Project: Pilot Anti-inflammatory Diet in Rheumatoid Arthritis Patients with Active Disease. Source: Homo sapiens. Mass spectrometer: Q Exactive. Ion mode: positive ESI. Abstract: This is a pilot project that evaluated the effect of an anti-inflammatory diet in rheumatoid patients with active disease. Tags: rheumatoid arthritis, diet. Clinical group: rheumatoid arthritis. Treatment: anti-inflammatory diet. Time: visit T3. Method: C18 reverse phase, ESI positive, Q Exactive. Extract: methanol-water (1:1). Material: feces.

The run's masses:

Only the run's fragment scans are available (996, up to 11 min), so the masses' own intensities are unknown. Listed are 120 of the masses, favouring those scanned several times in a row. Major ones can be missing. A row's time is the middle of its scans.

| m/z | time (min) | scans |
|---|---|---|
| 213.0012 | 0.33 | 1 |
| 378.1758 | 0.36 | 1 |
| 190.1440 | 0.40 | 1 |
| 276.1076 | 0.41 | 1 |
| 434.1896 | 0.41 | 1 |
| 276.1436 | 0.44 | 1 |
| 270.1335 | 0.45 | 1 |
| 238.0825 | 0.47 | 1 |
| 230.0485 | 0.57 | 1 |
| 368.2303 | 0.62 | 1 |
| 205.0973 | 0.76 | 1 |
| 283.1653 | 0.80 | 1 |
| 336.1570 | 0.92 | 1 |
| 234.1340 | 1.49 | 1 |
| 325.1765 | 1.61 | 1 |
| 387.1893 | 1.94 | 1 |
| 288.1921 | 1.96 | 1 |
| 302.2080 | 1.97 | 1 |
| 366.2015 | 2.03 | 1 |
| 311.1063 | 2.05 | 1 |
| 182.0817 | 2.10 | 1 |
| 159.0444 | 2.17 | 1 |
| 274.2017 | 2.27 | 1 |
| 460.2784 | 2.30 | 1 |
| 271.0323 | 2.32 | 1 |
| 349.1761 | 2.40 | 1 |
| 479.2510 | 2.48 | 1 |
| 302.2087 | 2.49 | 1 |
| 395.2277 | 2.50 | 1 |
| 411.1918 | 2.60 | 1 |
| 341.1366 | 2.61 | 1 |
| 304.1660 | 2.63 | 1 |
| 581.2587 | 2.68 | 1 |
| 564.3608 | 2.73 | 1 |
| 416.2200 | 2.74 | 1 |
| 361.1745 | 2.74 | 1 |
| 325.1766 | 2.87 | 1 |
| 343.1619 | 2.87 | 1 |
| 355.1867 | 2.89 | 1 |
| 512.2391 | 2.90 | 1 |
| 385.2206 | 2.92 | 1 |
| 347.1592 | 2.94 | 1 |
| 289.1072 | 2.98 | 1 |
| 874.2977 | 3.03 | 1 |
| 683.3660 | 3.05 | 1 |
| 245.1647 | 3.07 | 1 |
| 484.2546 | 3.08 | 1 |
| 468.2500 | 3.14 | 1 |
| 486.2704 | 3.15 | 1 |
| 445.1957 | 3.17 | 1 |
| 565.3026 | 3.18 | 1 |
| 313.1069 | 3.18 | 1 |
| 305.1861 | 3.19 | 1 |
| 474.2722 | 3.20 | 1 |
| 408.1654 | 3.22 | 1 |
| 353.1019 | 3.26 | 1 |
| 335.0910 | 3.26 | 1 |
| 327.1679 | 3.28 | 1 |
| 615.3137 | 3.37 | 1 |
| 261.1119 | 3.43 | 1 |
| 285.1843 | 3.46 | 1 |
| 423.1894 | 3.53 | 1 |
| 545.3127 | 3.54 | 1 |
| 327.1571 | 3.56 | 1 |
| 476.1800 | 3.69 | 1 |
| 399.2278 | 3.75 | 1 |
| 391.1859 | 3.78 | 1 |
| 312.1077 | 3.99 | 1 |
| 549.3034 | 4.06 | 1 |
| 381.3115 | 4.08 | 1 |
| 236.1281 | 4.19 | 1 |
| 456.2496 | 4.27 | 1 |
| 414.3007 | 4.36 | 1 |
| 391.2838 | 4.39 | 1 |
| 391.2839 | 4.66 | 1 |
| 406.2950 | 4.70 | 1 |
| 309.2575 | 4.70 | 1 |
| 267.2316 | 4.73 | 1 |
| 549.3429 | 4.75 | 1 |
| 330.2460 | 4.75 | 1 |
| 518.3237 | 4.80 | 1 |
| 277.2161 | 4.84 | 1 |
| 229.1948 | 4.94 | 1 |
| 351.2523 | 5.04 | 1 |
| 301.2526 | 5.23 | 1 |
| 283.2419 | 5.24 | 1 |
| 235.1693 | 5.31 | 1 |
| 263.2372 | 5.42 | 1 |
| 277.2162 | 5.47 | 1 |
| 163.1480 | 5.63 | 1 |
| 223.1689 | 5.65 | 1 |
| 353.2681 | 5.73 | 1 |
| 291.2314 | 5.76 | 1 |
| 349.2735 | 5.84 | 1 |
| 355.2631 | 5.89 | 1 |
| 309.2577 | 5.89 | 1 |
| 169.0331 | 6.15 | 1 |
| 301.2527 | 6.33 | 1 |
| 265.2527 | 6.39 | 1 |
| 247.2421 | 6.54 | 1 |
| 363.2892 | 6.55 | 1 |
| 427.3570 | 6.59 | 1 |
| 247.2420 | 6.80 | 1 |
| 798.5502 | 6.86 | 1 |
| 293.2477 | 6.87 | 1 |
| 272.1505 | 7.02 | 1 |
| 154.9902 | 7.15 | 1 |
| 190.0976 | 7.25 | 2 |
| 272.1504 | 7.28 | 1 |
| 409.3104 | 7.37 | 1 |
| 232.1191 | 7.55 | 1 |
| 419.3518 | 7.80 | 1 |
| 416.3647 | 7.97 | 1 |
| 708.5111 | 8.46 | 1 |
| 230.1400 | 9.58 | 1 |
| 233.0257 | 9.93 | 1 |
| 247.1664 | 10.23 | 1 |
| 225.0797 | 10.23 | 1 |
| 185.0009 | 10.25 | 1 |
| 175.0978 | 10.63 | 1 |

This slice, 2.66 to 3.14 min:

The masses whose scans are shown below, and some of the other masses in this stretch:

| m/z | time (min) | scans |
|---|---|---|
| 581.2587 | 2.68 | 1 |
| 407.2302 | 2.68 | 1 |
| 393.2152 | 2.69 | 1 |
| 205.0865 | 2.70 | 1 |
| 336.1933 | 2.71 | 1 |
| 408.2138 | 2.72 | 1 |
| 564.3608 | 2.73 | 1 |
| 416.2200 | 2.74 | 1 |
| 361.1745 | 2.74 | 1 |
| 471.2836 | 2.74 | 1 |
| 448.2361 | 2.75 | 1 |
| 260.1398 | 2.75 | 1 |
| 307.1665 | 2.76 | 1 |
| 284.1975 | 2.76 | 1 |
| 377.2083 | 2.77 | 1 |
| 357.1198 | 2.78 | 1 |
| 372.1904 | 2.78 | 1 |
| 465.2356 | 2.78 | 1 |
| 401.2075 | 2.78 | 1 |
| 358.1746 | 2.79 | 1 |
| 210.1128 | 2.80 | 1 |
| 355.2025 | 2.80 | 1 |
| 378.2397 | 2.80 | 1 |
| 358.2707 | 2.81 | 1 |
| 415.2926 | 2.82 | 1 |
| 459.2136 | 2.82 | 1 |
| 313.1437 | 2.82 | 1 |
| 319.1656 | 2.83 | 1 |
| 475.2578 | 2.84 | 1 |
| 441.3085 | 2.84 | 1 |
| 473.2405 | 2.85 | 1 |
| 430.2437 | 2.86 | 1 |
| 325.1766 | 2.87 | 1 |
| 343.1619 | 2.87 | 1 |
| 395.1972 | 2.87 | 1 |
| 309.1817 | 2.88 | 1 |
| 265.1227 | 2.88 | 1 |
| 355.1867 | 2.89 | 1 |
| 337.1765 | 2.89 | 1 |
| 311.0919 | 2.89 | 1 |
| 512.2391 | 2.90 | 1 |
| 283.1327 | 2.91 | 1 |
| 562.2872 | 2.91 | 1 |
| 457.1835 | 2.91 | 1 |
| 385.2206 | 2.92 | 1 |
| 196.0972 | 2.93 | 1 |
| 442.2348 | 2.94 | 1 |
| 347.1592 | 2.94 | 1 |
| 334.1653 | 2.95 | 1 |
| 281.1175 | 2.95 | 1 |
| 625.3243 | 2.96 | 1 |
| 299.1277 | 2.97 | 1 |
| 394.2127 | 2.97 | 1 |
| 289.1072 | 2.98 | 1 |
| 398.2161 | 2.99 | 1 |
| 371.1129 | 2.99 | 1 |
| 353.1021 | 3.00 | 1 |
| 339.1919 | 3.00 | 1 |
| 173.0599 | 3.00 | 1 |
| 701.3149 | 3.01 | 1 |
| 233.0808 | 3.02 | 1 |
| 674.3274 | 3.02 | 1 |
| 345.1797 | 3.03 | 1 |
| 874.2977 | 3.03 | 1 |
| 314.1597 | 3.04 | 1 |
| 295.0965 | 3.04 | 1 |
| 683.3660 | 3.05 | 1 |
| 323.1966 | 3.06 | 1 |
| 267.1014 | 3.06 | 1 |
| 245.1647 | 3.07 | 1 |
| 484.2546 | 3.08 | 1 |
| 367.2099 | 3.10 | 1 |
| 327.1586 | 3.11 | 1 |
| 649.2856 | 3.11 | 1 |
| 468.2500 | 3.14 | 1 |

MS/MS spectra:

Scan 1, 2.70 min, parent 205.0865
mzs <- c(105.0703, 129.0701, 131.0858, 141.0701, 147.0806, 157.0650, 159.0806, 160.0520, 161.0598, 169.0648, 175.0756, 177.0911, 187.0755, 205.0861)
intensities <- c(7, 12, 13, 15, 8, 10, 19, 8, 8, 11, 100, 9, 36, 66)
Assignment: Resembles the [M+H-H2O]+ spectrum of 1-[3-hydroxy-2-(2-hydroxypropan-2-yl)-2,3-dihydro-1-benzofuran-5-yl]ethanone (CC(=O)c1ccc2c(c1)C(O)C(C(C)(C)O)O2, m/z 219.1016); the precursor differs by -CH2. Ion formula C12H13O3+. Treat the relationship as a lead only.
Annotated peaks: 105.0703: C8H9+; 129.0701: C10H9+ (loss of C2H4O3); 131.0858: C10H11+ (loss of C2H2O3); 141.0701: C11H9+ (loss of CH2O2 + H2O); 157.0650: C11H9O+ (loss of CH4O2); 159.0806: C11H11O+ (loss of CH2O2); 161.0598: C10H9O2+ (loss of C2H4O); 169.0648: C12H9O+ (loss of 2 H2O); 175.0756: C11H11O2+ (loss of CH2O); 187.0755: C12H11O2+ (loss of H2O); 205.0861: C12H13O3+ (precursor)

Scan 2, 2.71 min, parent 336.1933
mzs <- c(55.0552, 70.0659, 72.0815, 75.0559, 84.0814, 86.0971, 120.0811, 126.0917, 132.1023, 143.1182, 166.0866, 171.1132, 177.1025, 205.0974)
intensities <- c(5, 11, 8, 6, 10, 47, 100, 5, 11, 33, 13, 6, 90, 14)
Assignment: [M+H]+ of C17H25N3O4; a weak lead is Gly-Leu-Phe, CC(C)CC(NC(=O)CN)C(=O)NC(Cc1ccccc1)C(=O)O or something close to it. Estimated probability 0.51.
Annotated peaks: 55.0552: C4H7+; 70.0659: C4H8N+; 72.0815: C4H10N+; 75.0559: C2H7N2O+; 84.0814: C5H10N+; 86.0971: C5H12N+; 120.0811: C8H10N+; 126.0917: C7H12NO+; 132.1023: C6H14NO2+; 143.1182: C7H15N2O+; 166.0866: C9H12NO2+; 171.1132: C8H15N2O2+; 177.1025: C10H13N2O+; 205.0974: C11H13N2O2+
Structure candidates for C17H25N3O4 [M+H]+, most likely first: 0.29 Gly-Leu-Phe, CC(C)CC(NC(=O)CN)C(=O)NC(Cc1ccccc1)C(=O)O; 0.05 Gly-Phe-Leu, CC(C)CC(NC(=O)C(Cc1ccccc1)NC(=O)CN)C(=O)O; 0.05 Gly-Phe-Ile, CCC(C)C(NC(=O)C(Cc1ccccc1)NC(=O)CN)C(=O)O; 0.05 Gly-Ile-Phe, CCC(C)C(NC(=O)CN)C(=O)NC(Cc1ccccc1)C(=O)O; 0.56 something else

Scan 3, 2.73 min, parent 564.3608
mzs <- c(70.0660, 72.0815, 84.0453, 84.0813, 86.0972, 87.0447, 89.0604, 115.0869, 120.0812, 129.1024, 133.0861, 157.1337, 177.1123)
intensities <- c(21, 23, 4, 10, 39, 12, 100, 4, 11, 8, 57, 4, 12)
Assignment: Ion formula C24H54NO13+; adduct and structure open. Estimated probability 1.00. Likely class: Organooxygen compounds.
Annotated peaks: 87.0447: C4H7O2+; 89.0604: C4H9O2+; 133.0861: C6H13O3+; 177.1123: C8H17O4+

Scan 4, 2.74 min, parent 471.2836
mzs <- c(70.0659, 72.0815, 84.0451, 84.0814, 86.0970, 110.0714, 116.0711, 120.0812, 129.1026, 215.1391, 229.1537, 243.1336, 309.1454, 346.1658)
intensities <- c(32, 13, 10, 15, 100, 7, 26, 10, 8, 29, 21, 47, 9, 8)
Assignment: Ion C22H39N4O7+, likely [M+H]+ of C22H38N4O7; structure open. Estimated probability 0.97.
Annotated peaks: 70.0659: C4H8N+; 72.0815: C4H10N+; 84.0451: C4H6NO+; 84.0814: C5H10N+; 86.0970: C5H12N+; 110.0714: C5H8N3+; 116.0711: C5H10NO2+; 120.0812: C8H10N+; 129.1026: C6H13N2O+; 215.1391: C10H19N2O3+; 243.1336: C11H19N2O4+; 309.1454: C15H21N2O5+; 346.1658: C19H24NO5+

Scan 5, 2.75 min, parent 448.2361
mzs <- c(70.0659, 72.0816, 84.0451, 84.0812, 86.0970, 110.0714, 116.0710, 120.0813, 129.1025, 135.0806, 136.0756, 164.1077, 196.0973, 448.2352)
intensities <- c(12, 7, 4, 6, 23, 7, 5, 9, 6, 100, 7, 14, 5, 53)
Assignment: Small ions: 164.1077 C10H14NO+, 129.1025 C6H13N2O+, 120.0813 C8H10N+, 116.0710 C5H10NO2+, 110.0714 C5H8N3+, 86.0970 C5H12N+, 84.0812 C5H10N+, 72.0816 C4H10N+, 70.0659 C4H8N+.

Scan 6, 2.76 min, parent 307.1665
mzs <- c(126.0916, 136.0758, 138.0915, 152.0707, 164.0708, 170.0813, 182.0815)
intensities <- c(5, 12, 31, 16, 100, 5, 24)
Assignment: Ion formula C16H23N2O4+; adduct and structure open. Estimated probability 0.99.
Annotated peaks: 126.0916: C7H12NO+; 136.0758: C8H10NO+; 138.0915: C8H12NO+; 152.0707: C8H10NO2+; 164.0708: C9H10NO2+; 170.0813: C8H12NO3+; 182.0815: C9H12NO3+

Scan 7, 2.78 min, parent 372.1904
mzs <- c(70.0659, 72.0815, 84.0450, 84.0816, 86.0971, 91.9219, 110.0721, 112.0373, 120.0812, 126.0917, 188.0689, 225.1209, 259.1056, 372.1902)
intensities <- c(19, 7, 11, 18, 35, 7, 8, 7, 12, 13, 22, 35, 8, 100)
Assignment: Ion C18H27N3NaO4+, likely [M+Na]+ of C18H27N3O4; structure open. Estimated probability 0.92.
Annotated peaks: 70.0659: C4H8N+; 72.0815: C4H10N+; 84.0450: C4H6NO+; 84.0816: C5H10N+; 86.0971: C5H12N+; 110.0721: C5H8N3+; 112.0373: C3H7NNaO2+; 120.0812: C8H10N+; 126.0917: C7H12NO+; 188.0689: C9H11NNaO2+; 225.1209: C9H18N2NaO3+; 259.1056: C12H16N2NaO3+; 372.1902: C18H27N3NaO4+ (precursor)

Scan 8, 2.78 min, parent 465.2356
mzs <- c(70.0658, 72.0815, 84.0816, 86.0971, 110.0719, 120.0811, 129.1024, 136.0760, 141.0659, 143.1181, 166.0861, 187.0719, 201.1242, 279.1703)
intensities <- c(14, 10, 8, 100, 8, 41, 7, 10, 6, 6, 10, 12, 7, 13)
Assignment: Ion C22H33N4O7+, likely [M+H]+ of C22H32N4O7; structure open. Estimated probability 0.98. Likely class: Polypeptides.
Annotated peaks: 70.0658: C4H8N+; 72.0815: C4H10N+; 84.0816: C5H10N+; 86.0971: C5H12N+; 110.0719: C5H8N3+; 120.0811: C8H10N+; 129.1024: C6H13N2O+; 136.0760: C8H10NO+; 141.0659: C6H9N2O2+; 143.1181: C7H15N2O+; 166.0861: C9H12NO2+; 187.0719: C7H11N2O4+; 201.1242: C9H17N2O3+; 279.1703: C15H23N2O3+

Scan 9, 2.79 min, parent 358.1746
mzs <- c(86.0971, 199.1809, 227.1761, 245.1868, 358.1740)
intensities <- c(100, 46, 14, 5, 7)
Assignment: Elutes with scan 2, and together they fit one molecule, C17H25N3O4, as [M+H]+ there and [M+Na]+ here. That would make the ion C17H25N3NaO4+.
Annotated peaks: 86.0971: C5H12N+; 199.1809: C11H23N2O+; 227.1761: C12H23N2O2+; 358.1740: C17H25N3NaO4+ (precursor)

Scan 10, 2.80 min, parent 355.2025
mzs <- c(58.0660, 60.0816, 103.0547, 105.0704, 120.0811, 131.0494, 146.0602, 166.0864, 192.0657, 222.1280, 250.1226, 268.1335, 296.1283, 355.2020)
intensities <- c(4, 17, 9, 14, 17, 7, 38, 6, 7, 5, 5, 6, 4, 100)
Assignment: Ion C21H27N2O3+, likely [M]+ of C21H27N2O3; structure open. Estimated probability 0.92.
Annotated peaks: 58.0660: C3H8N+; 60.0816: C3H10N+; 103.0547: C8H7+; 105.0704: C8H9+; 120.0811: C8H10N+; 131.0494: C9H7O+; 146.0602: C9H8NO+; 166.0864: C9H12NO2+; 192.0657: C10H10NO3+; 222.1280: C16H16N+; 250.1226: C17H16NO+; 268.1335: C17H18NO2+ (loss of C4H9NO); 296.1283: C18H18NO3+ (loss of C3H9N); 355.2020: C21H27N2O3+ (precursor)
Structure candidates for C21H27N2O3 [M]+, most likely first: 0.22 C[N+](C)(C)C(Cc1ccccc1)C(=O)NC(Cc1ccccc1)C(=O)O (in silico); 0.78 something else

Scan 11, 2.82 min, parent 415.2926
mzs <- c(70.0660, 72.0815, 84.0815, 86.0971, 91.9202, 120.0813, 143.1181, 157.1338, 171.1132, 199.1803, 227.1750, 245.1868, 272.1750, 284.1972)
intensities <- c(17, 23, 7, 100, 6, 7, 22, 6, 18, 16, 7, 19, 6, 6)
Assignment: [M+H]+ of C20H38N4O5; a weak lead is CC(C)CC(NC(=O)C(CC(C)C)NC(=O)C(NC(=O)C(C)N)C(C)C)C(=O)O or something close to it. Estimated probability 0.51.
Annotated peaks: 70.0660: C4H8N+; 72.0815: C4H10N+; 84.0815: C5H10N+; 86.0971: C5H12N+; 120.0813: C8H10N+; 143.1181: C7H15N2O+; 157.1338: C8H17N2O+; 171.1132: C8H15N2O2+; 199.1803: C11H23N2O+; 227.1750: C12H23N2O2+; 245.1868: C12H25N2O3+; 284.1972: C14H26N3O3+

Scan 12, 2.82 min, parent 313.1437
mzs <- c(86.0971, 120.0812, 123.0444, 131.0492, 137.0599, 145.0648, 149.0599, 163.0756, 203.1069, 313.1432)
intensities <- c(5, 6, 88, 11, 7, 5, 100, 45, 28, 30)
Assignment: Ion formula C19H21O4+; adduct and structure open. Estimated probability 1.00.
Annotated peaks: 123.0444: C7H7O2+; 131.0492: C9H7O+; 137.0599: C8H9O2+; 145.0648: C10H9O+; 149.0599: C9H9O2+; 163.0756: C10H11O2+; 203.1069: C13H15O2+; 313.1432: C19H21O4+ (precursor)

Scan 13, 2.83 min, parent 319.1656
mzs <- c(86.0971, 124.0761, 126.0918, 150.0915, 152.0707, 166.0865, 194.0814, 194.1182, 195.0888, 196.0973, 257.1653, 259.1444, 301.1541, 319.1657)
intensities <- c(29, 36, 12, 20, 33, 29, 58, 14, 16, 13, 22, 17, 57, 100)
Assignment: Ion formula C17H23N2O4+; adduct and structure open. Estimated probability 0.97.
Annotated peaks: 86.0971: C5H12N+; 124.0761: C7H10NO+; 126.0918: C7H12NO+; 150.0915: C9H12NO+; 152.0707: C8H10NO2+; 166.0865: C9H12NO2+; 194.0814: C10H12NO3+; 194.1182: C11H16NO2+; 195.0888: C10H13NO3+•; 196.0973: C10H14NO3+; 257.1653: C16H21N2O+ (loss of CH2O3); 259.1444: C15H19N2O2+ (loss of C2H4O2); 301.1541: C17H21N2O3+ (loss of H2O); 319.1657: C17H23N2O4+ (precursor)

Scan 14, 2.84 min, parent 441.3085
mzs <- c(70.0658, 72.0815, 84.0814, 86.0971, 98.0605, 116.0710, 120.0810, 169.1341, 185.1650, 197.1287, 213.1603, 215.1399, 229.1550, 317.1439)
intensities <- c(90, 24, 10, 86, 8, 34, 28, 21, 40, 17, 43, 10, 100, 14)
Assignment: Ion C22H41N4O5+, likely [M+H]+ of C22H40N4O5; structure open. Estimated probability 0.98.
Annotated peaks: 70.0658: C4H8N+; 72.0815: C4H10N+; 84.0814: C5H10N+; 86.0971: C5H12N+; 98.0605: C5H8NO+; 116.0710: C5H10NO2+; 120.0810: C8H10N+; 169.1341: C9H17N2O+; 185.1650: C10H21N2O+; 197.1287: C10H17N2O2+; 213.1603: C11H21N2O2+; 215.1399: C10H19N2O3+; 229.1550: C11H21N2O3+

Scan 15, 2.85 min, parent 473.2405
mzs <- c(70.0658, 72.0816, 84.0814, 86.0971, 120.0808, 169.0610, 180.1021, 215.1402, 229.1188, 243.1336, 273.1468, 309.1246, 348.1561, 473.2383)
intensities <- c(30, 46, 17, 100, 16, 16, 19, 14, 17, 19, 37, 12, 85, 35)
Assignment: Ion formula probably C24H33N4O6+. Another ion of the same compound would help confirm this. Estimated probability 0.57.
Annotated peaks: 70.0658: C4H8N+; 72.0816: C4H10N+; 84.0814: C5H10N+; 86.0971: C5H12N+; 120.0808: C8H10N+; 169.0610: C7H9N2O3+; 180.1021: C10H14NO2+; 215.1402: C10H19N2O3+; 229.1188: C10H17N2O4+; 243.1336: C11H19N2O4+; 273.1468: C15H19N3O2+•; 309.1246: C18H17N2O3+; 348.1561: C17H22N3O5+; 473.2383: C24H33N4O6+ (precursor)

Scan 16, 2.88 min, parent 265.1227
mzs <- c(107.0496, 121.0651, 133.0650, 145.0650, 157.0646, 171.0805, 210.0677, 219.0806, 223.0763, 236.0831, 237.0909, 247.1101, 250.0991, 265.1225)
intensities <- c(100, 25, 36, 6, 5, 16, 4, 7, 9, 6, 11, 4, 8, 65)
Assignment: Ion formula C18H17O2+; adduct and structure open. Estimated probability 1.00.
Annotated peaks: 107.0496: C7H7O+; 121.0651: C8H9O+; 133.0650: C9H9O+; 145.0650: C10H9O+; 157.0646: C11H9O+; 171.0805: C12H11O+ (loss of C6H6O); 219.0806: C16H11O+ (loss of C2H6O); 223.0763: C15H11O2+ (loss of C3H6); 237.0909: C16H13O2+ (loss of C2H4); 265.1225: C18H17O2+ (precursor)

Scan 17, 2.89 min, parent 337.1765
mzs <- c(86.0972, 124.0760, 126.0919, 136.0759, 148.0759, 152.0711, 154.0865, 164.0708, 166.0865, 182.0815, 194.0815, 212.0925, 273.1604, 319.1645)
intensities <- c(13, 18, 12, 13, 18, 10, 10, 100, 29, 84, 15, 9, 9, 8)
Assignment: Ion C17H25N2O5+, likely [M+H]+ of C17H24N2O5; structure open. Estimated probability 0.80.
Annotated peaks: 86.0972: C5H12N+; 124.0760: C7H10NO+; 126.0919: C7H12NO+; 136.0759: C8H10NO+; 148.0759: C9H10NO+; 152.0711: C8H10NO2+; 154.0865: C8H12NO2+; 164.0708: C9H10NO2+; 166.0865: C9H12NO2+; 182.0815: C9H12NO3+; 194.0815: C10H12NO3+; 212.0925: C10H14NO4+; 273.1604: C16H21N2O2+ (loss of CH2O2 + H2O)

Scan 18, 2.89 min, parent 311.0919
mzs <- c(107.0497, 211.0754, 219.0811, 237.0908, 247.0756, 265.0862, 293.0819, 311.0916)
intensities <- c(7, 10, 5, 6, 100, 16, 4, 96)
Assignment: Ion C18H15O5+, likely [M+H]+ of C18H14O5; structure open. Estimated probability 0.97.
Annotated peaks: 107.0497: C7H7O+; 211.0754: C14H11O2+; 219.0811: C16H11O+ (loss of C2H4O4); 237.0908: C16H13O2+ (loss of C2H2O3); 247.0756: C17H11O2+ (loss of CH2O2 + H2O); 265.0862: C17H13O3+ (loss of CH2O2); 293.0819: C18H13O4+ (loss of H2O); 311.0916: C18H15O5+ (precursor)

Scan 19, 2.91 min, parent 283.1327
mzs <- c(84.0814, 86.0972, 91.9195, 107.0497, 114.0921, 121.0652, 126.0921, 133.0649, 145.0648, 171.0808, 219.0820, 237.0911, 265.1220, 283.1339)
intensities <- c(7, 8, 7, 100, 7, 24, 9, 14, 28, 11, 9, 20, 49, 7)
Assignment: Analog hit: Enterodiol | OCC(Cc1cccc(O)c1)C(CO)Cc1cccc(O)c1 | [M+H-H2O]+ | delta -2.0157 | -H2. Ion formula C18H19O3+. The link is tentative.
Annotated peaks: 107.0497: C7H7O+; 121.0652: C8H9O+; 133.0649: C9H9O+; 145.0648: C10H9O+; 171.0808: C12H11O+; 265.1220: C18H17O2+ (loss of H2O); 283.1339: C18H19O3+ (precursor)

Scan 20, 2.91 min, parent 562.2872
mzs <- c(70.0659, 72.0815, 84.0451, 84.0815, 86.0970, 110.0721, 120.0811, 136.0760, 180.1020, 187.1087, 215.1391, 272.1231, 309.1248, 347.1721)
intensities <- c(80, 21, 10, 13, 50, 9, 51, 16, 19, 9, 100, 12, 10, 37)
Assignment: Ion formula probably C27H40N5O8+. Estimated probability 0.55.
Annotated peaks: 70.0659: C4H8N+; 72.0815: C4H10N+; 84.0451: C4H6NO+; 84.0815: C5H10N+; 86.0970: C5H12N+; 110.0721: C5H8N3+; 120.0811: C8H10N+; 136.0760: C8H10NO+; 180.1020: C10H14NO2+; 187.1087: C8H15N2O3+; 215.1391: C10H19N2O3+; 309.1248: C18H17N2O3+

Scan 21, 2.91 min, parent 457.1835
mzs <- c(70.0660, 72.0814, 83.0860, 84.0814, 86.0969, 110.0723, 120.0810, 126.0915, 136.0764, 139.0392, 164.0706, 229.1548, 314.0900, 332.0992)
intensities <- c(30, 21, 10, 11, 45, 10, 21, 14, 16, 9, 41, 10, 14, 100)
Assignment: Small ions: 139.0392 C7H7O3+, 136.0764 C8H10NO+, 120.0810 C8H10N+, 86.0969 C5H12N+, 84.0814 C5H10N+, 83.0860 C6H11+, 72.0814 C4H10N+, 70.0660 C4H8N+.

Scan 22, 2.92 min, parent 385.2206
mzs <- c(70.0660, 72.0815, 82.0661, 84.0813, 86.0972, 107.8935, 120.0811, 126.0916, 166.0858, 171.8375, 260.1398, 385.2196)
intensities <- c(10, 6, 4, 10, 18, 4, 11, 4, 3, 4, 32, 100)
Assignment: Formula only (level 4): ion C17H25N10O+; adduct uncertain.
Annotated peaks: 70.0660: C4H8N+; 72.0815: C4H10N+; 82.0661: C5H8N+; 84.0813: C5H10N+; 86.0972: C5H12N+; 120.0811: C8H10N+; 126.0916: C7H12NO+; 166.0858: C7H10N4O+•; 260.1398: C12H16N6O+•; 385.2196: C17H25N10O+ (precursor)

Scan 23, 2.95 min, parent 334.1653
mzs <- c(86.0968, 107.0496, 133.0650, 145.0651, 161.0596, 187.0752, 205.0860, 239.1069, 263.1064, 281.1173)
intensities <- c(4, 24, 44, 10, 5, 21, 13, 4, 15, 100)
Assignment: Ion C18H24NO5+, likely [M+NH4]+ of C18H20O5; structure open. Estimated probability 0.98.
Annotated peaks: 107.0496: C7H7O+; 133.0650: C9H9O+; 145.0651: C10H9O+; 161.0596: C10H9O2+; 187.0752: C12H11O2+; 205.0860: C12H13O3+; 239.1069: C16H15O2+; 263.1064: C18H15O2+; 281.1173: C18H17O3+ (loss of 2 H2O + NH3)

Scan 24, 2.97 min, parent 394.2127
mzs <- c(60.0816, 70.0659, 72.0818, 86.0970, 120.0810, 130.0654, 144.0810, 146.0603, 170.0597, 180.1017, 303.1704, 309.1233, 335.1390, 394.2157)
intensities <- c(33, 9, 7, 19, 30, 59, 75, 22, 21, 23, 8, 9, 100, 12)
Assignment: Ion C23H28N3O3+, likely [M]+ of C23H28N3O3; structure open. Estimated probability 0.89.
Annotated peaks: 60.0816: C3H10N+; 70.0659: C4H8N+; 72.0818: C4H10N+; 86.0970: C5H12N+; 120.0810: C8H10N+; 130.0654: C9H8N+; 144.0810: C10H10N+; 146.0603: C9H8NO+; 170.0597: C11H8NO+; 180.1017: C10H14NO2+; 303.1704: C17H23N2O3+ (loss of C6H5N); 309.1233: C18H17N2O3+ (loss of C5H11N); 335.1390: C20H19N2O3+ (loss of C3H9N); 394.2157: C23H28N3O3+ (precursor)
Structure candidates for C23H28N3O3 [M]+, most likely first: 0.21 C[N+](C)(C)C(Cc1c[nH]c2ccccc12)C(=O)NC(Cc1ccccc1)C(=O)O (in silico); 0.79 something else

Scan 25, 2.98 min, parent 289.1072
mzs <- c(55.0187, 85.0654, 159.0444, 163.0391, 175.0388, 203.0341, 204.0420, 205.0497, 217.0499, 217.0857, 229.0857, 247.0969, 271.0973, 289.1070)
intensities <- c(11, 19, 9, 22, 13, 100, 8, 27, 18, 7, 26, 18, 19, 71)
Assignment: Ion formula C16H17O5+; adduct and structure open. Estimated probability 1.00.
Annotated peaks: 55.0187: C3H3O+; 85.0654: C5H9O+; 159.0444: C10H7O2+; 163.0391: C9H7O3+; 175.0388: C10H7O3+; 203.0341: C11H7O4+ (loss of C5H10O); 205.0497: C11H9O4+ (loss of C5H8O); 217.0499: C12H9O4+ (loss of C4H8O); 217.0857: C13H13O3+ (loss of C3H4O2); 229.0857: C14H13O3+ (loss of C2H4O2); 247.0969: C14H15O4+ (loss of C2H2O); 271.0973: C16H15O4+ (loss of H2O); 289.1070: C16H17O5+ (precursor)

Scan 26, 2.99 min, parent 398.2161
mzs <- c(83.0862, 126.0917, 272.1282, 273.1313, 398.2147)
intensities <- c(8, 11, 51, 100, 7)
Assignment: Small ions: 126.0917 C7H12NO+, 83.0862 C6H11+.

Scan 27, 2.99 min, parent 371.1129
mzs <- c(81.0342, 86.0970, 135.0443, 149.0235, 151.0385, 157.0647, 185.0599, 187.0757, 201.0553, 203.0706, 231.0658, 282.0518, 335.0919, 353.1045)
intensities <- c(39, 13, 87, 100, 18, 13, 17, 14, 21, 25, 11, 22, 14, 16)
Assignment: Formula C20H18O7 ([M+H]+), rings plus double bonds: 12. No structure assigned.
Annotated peaks: 81.0342: C5H5O+; 135.0443: C8H7O2+; 149.0235: C8H5O3+; 151.0385: C8H7O3+; 157.0647: C11H9O+; 185.0599: C12H9O2+; 187.0757: C12H11O2+; 201.0553: C12H9O3+; 203.0706: C12H11O3+; 231.0658: C13H11O4+; 282.0518: C16H10O5+•; 335.0919: C20H15O5+ (loss of 2 H2O); 353.1045: C20H17O6+ (loss of H2O)

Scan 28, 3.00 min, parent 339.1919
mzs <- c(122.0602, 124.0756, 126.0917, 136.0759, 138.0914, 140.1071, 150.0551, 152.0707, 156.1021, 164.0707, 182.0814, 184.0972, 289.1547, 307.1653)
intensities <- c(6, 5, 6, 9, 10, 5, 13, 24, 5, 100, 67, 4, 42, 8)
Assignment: Ion formula probably C17H27N2O5+. Another ion of the same compound would help confirm this. Estimated probability 0.54.
Annotated peaks: 122.0602: C7H8NO+; 124.0756: C7H10NO+; 126.0917: C7H12NO+; 136.0759: C8H10NO+; 138.0914: C8H12NO+; 140.1071: C8H14NO+; 150.0551: C8H8NO2+; 152.0707: C8H10NO2+; 156.1021: C8H14NO2+; 164.0707: C9H10NO2+; 182.0814: C9H12NO3+; 184.0972: C9H14NO3+; 289.1547: C16H21N2O3+; 307.1653: C16H23N2O4+ (loss of CH4O)

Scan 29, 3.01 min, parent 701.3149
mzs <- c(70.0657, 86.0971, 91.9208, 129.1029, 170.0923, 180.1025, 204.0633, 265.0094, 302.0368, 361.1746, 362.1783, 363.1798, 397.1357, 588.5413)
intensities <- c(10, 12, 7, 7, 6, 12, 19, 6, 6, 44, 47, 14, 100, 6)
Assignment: Small ions: 170.0923 C7H12N3O2+, 129.1029 C6H13N2O+, 86.0971 C5H12N+, 70.0657 C4H8N+.

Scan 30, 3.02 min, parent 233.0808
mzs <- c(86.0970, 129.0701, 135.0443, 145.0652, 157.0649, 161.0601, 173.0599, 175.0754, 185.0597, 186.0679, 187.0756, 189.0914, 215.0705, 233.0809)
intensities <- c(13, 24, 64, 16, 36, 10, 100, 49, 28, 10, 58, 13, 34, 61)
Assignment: Precursor ion composition C13H13O4+; no structure assigned.
Annotated peaks: 129.0701: C10H9+; 135.0443: C8H7O2+ (loss of C5H6O2); 145.0652: C10H9O+ (loss of C3H4O3); 157.0649: C11H9O+ (loss of C2H4O3); 161.0601: C10H9O2+ (loss of C3H4O2); 173.0599: C11H9O2+ (loss of C2H4O2); 175.0754: C11H11O2+ (loss of C2H2O2); 185.0597: C12H9O2+ (loss of CH4O2); 187.0756: C12H11O2+ (loss of CH2O2); 189.0914: C12H13O2+ (loss of CO2); 215.0705: C13H11O3+ (loss of H2O); 233.0809: C13H13O4+ (precursor)

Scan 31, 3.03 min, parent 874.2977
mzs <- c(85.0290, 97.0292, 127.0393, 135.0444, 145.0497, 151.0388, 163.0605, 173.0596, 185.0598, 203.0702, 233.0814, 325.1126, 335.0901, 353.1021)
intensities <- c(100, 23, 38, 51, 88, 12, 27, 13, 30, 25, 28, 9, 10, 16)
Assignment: [M+NH4]+ of C38H48O22; a weak lead is OCC1OC(OCC2OC(Oc3cc4c(cc3C3OCC5C(c6ccc7c(c6)OCO7)OCC35)OCO4)C(OC3OC(CO)C(O)C(O)C3O)C(O)C2O)C(O)C(O)C1O or something close to it. Estimated probability 0.52.
Annotated peaks: 85.0290: C4H5O2+; 97.0292: C5H5O2+; 127.0393: C6H7O3+; 135.0444: C8H7O2+; 145.0497: C6H9O4+; 151.0388: C8H7O3+; 163.0605: C6H11O5+; 173.0596: C11H9O2+; 185.0598: C12H9O2+; 203.0702: C12H11O3+; 233.0814: C13H13O4+; 325.1126: C12H21O10+; 353.1021: C20H17O6+
Structure candidates for C38H48O22 [M+NH4]+, most likely first: 0.24 OCC1OC(OCC2OC(Oc3cc4c(cc3C3OCC5C(c6ccc7c(c6)OCO7)OCC35)OCO4)C(OC3OC(CO)C(O)C(O)C3O)C(O)C2O)C(O)C(O)C1O; 0.12 OCC1OC(OCC2OC(Oc3cc4c(cc3C3OCC5C(c6ccc7c(c6)OCO7)OCC35)OCO4)C(O)C(OC3OC(CO)C(O)C(O)C3O)C2O)C(O)C(O)C1O; 0.11 OCC1OC(OCC2OC(OCC3OC(Oc4cc5c(cc4C4OCC6C(c7ccc8c(c7)OCO8)OCC46)OCO5)C(O)C(O)C3O)C(O)C(O)C2O)C(O)C(O)C1O; 0.05 OCC1OC(OCC2OC(Oc3cc(C4OCC5C(c6ccc7c(c6)OCO7)OCC45)cc4c3OCO4)C(OC3OC(CO)C(O)C(O)C3O)C(O)C2O)C(O)C(O)C1O; 0.48 something else

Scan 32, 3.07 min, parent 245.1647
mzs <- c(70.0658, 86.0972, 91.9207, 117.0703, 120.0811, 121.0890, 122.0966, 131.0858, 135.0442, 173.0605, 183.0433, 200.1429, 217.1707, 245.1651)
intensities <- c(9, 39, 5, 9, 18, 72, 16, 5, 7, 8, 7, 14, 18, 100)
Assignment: Ion formula probably C15H21N2O+. Estimated probability 0.82.
Annotated peaks: 70.0658: C4H8N+; 86.0972: C5H12N+; 117.0703: C9H9+; 120.0811: C8H10N+; 121.0890: C8H11N+•; 122.0966: C8H12N+; 131.0858: C10H11+; 217.1707: C14H21N2+ (loss of CO); 245.1651: C15H21N2O+ (precursor)

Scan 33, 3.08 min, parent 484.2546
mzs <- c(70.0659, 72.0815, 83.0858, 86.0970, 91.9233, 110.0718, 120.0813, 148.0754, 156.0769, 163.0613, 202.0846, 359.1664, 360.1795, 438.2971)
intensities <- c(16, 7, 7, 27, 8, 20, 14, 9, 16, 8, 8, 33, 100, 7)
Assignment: Small ions: 156.0769 C6H10N3O2+, 120.0813 C8H10N+, 86.0970 C5H12N+, 83.0858 C6H11+, 72.0815 C4H10N+, 70.0659 C4H8N+.

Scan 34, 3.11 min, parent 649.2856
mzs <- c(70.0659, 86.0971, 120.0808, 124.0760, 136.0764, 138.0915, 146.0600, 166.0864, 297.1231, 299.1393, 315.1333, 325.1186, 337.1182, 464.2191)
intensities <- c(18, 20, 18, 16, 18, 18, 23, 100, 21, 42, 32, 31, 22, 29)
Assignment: Ion C34H41N4O9+, likely [M+H]+ of C34H40N4O9; structure open. Estimated probability 0.83.
Annotated peaks: 70.0659: C4H8N+; 86.0971: C5H12N+; 120.0808: C8H10N+; 124.0760: C7H10NO+; 136.0764: C8H10NO+; 138.0915: C8H12NO+; 146.0600: C9H8NO+; 166.0864: C9H12NO2+; 297.1231: C17H17N2O3+; 299.1393: C17H19N2O3+; 315.1333: C17H19N2O4+; 325.1186: C18H17N2O4+; 337.1182: C19H17N2O4+; 464.2191: C26H30N3O5+
Structure candidates for C34H40N4O9 [M+H]+, most likely first: 0.17 CC1=C(CCO)C(=O)NC1Cc1[nH]c(C2c3[nH]c(Cc4[nH]c(C=O)c(C)c4CCO)c(C)c3C(=O)C2C(=O)O)c(CCC(=O)O)c1C (in silico); 0.83 something else

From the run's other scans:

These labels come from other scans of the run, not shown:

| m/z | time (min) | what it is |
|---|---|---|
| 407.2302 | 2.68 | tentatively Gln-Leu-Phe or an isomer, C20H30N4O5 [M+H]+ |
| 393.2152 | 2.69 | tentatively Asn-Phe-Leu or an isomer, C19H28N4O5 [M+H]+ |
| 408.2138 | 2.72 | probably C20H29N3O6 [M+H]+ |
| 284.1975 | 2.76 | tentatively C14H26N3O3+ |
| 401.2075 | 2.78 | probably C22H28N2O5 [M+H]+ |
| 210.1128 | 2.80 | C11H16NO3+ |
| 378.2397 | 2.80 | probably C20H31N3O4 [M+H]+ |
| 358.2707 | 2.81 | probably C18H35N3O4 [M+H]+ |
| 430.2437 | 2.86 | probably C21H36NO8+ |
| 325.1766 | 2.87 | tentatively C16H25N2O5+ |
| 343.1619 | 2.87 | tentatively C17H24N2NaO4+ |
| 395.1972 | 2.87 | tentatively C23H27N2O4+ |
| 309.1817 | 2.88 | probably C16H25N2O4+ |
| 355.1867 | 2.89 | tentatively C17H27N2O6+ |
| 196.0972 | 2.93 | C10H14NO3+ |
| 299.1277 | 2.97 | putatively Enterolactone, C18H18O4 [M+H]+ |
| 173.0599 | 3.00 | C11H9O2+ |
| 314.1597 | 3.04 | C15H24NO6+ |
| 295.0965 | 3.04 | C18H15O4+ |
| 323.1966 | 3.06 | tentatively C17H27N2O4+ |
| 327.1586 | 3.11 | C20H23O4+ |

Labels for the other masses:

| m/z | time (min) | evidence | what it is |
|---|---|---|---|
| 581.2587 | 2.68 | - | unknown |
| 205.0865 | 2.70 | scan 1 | C12H13O3+ |
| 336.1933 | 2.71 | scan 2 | tentatively Gly-Leu-Phe or an isomer, C17H25N3O4 [M+H]+ |
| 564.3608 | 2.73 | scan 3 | C24H54NO13+ |
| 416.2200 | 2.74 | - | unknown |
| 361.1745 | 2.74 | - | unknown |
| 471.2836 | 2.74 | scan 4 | probably C22H38N4O7 [M+H]+ |
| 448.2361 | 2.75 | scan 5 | unknown |
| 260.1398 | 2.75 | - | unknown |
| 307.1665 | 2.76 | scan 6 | C16H23N2O4+ |
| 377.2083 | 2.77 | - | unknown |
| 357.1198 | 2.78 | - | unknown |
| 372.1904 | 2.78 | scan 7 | probably C18H27N3O4 [M+Na]+ |
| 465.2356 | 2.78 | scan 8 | probably C22H32N4O7 [M+H]+ |
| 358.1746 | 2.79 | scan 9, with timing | probably [M+Na]+ of the molecule that gives 336.1933 (tentatively Gly-Leu-Phe or an isomer) |
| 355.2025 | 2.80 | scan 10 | probably C21H27N2O3 [M]+ |
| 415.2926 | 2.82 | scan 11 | tentatively CC(C)CC(NC(=O)C(CC(C)C)NC(=O)C(NC(=O)C(C)N)C(C)C)C(=O)O or an isomer, C20H38N4O5 [M+H]+ |
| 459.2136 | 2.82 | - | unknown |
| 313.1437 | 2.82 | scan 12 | C19H21O4+ |
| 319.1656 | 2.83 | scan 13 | C17H23N2O4+ |
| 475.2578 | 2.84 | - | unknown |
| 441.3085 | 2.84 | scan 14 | probably C22H40N4O5 [M+H]+ |
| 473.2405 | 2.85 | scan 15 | tentatively C24H33N4O6+ |
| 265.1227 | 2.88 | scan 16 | C18H17O2+ |
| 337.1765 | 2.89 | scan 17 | probably C17H24N2O5 [M+H]+ |
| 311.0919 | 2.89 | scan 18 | probably C18H14O5 [M+H]+ |
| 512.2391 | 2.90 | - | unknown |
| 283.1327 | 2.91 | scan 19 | C18H19O3+ |
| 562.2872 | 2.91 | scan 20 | tentatively C27H40N5O8+ |
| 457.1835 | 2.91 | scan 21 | unknown |
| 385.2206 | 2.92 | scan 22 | C17H25N10O+ |
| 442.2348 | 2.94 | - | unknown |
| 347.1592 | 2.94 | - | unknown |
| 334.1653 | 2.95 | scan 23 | probably C18H20O5 [M+NH4]+ |
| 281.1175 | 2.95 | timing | probably [M+H-H2O]+ of the molecule that gives 299.1277 (putatively Enterolactone) |
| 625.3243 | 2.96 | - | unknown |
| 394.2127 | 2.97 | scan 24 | probably C23H28N3O3 [M]+ |
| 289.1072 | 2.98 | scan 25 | C16H17O5+ |
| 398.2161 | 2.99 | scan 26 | unknown |
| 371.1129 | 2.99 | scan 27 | probably C20H18O7 [M+H]+ |
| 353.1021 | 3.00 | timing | probably [M+H-H2O]+ of the molecule that gives 371.1129 (C20H18O7) |
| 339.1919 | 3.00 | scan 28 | tentatively C17H27N2O5+ |
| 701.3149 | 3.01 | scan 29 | unknown |
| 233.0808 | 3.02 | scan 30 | C13H13O4+ |
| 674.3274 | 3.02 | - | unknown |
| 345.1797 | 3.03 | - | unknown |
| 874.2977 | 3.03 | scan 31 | tentatively OCC1OC(OCC2OC(Oc3cc4c(cc3C3OCC5C(c6ccc7c(c6)OCO7)OCC35)OCO4)C(OC3OC(CO)C(O)C(O)C3O)C(O)C2O)C(O)C(O)C1O or an isomer, C38H48O22 [M+NH4]+ |
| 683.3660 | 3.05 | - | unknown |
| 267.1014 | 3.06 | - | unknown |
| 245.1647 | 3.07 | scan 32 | tentatively C15H21N2O+ |
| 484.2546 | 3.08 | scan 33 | unknown |
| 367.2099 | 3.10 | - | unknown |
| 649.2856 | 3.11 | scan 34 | probably C34H40N4O9 [M+H]+ |
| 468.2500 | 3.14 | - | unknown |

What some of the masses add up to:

- At 2.71 min, 2 masses probably come from one molecule, tentatively Gly-Leu-Phe or an isomer (C17H25N3O4): 336.1933 [M+H]+ and 358.1746 [M+Na]+.
- At 2.97 min, 2 masses probably come from one molecule, putatively Enterolactone (C18H18O4): 299.1277 [M+H]+ and 281.1175 [M+H-H2O]+.
- At 2.99 min, 2 masses probably come from one molecule, C20H18O7: 371.1129 [M+H]+ and 353.1021 [M+H-H2O]+.